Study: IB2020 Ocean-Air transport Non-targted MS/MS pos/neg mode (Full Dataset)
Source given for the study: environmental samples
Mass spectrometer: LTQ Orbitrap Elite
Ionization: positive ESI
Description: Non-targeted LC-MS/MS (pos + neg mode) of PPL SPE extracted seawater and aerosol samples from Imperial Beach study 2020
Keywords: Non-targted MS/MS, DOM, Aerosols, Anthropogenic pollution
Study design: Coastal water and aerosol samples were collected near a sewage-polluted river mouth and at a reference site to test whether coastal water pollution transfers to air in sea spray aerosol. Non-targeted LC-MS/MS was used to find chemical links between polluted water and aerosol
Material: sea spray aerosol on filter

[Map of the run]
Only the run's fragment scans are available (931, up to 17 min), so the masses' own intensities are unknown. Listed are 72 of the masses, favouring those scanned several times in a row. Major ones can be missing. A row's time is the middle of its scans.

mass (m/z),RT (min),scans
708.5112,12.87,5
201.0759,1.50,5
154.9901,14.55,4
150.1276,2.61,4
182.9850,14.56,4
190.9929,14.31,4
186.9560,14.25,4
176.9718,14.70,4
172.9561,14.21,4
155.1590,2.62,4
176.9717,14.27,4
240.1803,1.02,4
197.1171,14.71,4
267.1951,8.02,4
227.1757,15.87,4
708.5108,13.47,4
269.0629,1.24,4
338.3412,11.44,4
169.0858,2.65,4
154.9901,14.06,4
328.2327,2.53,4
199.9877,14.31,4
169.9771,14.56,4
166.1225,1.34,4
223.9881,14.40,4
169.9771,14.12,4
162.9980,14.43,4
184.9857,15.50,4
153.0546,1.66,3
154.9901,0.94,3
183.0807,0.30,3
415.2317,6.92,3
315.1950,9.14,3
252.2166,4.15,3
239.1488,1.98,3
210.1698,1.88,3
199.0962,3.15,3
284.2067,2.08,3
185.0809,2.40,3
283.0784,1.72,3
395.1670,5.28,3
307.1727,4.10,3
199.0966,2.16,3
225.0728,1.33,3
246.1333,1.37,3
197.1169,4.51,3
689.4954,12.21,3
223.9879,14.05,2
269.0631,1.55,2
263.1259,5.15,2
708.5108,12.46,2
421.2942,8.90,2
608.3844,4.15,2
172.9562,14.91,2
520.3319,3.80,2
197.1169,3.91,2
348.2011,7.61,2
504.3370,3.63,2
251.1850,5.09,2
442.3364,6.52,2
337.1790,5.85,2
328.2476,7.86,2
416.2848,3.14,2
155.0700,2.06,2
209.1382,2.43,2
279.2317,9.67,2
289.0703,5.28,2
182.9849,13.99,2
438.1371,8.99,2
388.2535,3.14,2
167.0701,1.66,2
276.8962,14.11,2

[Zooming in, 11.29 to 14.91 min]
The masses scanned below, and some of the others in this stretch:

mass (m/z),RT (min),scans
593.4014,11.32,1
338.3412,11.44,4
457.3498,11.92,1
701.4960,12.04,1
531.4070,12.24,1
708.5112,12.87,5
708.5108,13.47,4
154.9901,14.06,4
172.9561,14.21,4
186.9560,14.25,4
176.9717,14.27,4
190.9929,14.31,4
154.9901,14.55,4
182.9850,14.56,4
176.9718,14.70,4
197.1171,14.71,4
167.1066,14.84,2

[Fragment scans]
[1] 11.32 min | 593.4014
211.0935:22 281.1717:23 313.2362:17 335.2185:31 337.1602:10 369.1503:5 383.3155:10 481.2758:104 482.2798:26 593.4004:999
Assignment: Likely formula C32H58O8 ([M+Na]+, ion C32H58NaO8+). Confidence 0.98. Class: Fatty Acyls.
Fragment ions:
- 211.0935 C9H16NaO4+
- 281.1717 C14H26NaO4+
- 313.2362 C18H33O4+
- 335.2185 C18H32NaO4+
- 369.1503 C16H26NaO8+
- 383.3155 C23H43O4+
- 481.2758 C24H42NaO8+
- 593.4004 C32H58NaO8+ (precursor)

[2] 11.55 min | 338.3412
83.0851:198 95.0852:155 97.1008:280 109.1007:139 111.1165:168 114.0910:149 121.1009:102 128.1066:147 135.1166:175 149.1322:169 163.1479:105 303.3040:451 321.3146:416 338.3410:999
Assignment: FA 22:1 amide, C22H43NO, [M+H]+ (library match). Compound class: fatty acid amide.
Fragment ions:
- 83.0851 C6H11+
- 95.0852 C7H11+
- 97.1008 C7H13+
- 109.1007 C8H13+
- 111.1165 C8H15+
- 114.0910 C6H12NO+
- 121.1009 C9H13+
- 128.1066 C7H14NO+
- 135.1166 C10H15+
- 149.1322 C11H17+
- 163.1479 C12H19+
- 303.3040 C22H39+
- 321.3146 C22H41O+
- 338.3410 C22H44NO+ (precursor)

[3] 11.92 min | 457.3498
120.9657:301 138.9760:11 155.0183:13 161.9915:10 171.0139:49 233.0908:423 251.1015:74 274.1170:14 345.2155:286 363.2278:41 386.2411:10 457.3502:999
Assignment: Tentative composition C24H50NaO6+. Another ion of the same compound would help confirm this. Some main peaks are unassigned, so the spectrum may be mixed.

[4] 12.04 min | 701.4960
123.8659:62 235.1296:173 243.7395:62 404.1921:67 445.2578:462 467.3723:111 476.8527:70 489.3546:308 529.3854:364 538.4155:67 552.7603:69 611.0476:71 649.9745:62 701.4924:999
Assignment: The ion is C40H70NaO8+. A better scan would help confirm this.

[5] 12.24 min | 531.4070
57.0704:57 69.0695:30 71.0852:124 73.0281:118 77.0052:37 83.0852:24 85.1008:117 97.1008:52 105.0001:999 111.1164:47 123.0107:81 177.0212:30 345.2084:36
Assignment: [M+H]+ of C30H58O5S; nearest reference CCCCCCCCCCCCOC(=O)CCSCCC(=O)OCCCCCCC(O)CCCCC, or a close isomer. Branching and double-bond position are not determined by this spectrum. Class: Carboxylic acids and derivatives.
Fragment ions:
- 71.0852 C5H11+
- 73.0281 C3H5O2+
- 77.0052 C2H5OS+
- 83.0852 C6H11+
- 85.1008 C6H13+
- 97.1008 C7H13+
- 105.0001 C3H5O2S+
- 111.1164 C8H15+
- 123.0107 C3H7O3S+
- 177.0212 C6H9O4S+
- 345.2084 C18H33O4S+

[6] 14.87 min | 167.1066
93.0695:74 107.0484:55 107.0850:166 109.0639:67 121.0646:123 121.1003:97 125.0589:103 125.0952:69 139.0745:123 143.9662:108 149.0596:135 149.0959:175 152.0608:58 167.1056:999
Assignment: Likely formula C10H14O2 ([M+H]+, ion C10H15O2+). Confidence 0.95.
Candidates for C10H14O2 [M+H]+, with the chance of each:
- Camphorquinone, CC12CCC(C(=O)C1=O)C2(C)C: 7%
- Oxocamphor, CC1(C)C2CCC1(C=O)C(=O)C2: 4%
- C=C(C)C1CC(=O)C2(C)OC2C1: 4%
- 6a-hydroxy-3,6-dimethyl-1,3,3a,4-tetrahydropentalen-2-one, CC1=CCC2C(C)C(=O)CC12O: 3%
- not listed: 82%
Fragment ions:
- 93.0695 C7H9+
- 107.0484 C7H7O+
- 107.0850 C8H11+
- 109.0639 C7H9O+
- 121.0646 C8H9O+
- 121.1003 C9H13+
- 125.0589 C7H9O2+
- 125.0952 C8H13O+
- 139.0745 C8H11O2+
- 149.0959 C10H13O+
- 167.1056 C10H15O2+ (precursor)

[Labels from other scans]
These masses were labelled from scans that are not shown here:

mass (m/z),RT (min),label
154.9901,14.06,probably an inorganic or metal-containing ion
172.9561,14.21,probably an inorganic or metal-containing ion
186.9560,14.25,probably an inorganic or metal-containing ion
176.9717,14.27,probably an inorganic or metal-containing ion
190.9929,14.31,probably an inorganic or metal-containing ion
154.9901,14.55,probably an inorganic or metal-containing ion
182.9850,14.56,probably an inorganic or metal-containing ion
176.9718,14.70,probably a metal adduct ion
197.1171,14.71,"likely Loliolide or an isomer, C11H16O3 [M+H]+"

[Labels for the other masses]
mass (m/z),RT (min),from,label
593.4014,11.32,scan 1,probably C32H58O8 [M+Na]+
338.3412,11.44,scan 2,"putatively FA 22:1 amide, C22H43NO [M+H]+, usually a lab contaminant"
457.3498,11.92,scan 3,tentatively C24H50NaO6+ (the spectrum may be mixed)
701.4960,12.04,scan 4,probably C40H70NaO8+
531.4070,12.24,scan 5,"tentatively CCCCCCCCCCCCOC(=O)CCSCCC(=O)OCCCCCCC(O)CCCCC or an isomer, C30H58O5S [M+H]+, usually a lab contaminant"
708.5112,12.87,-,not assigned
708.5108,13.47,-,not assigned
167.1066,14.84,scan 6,probably C10H14O2 [M+H]+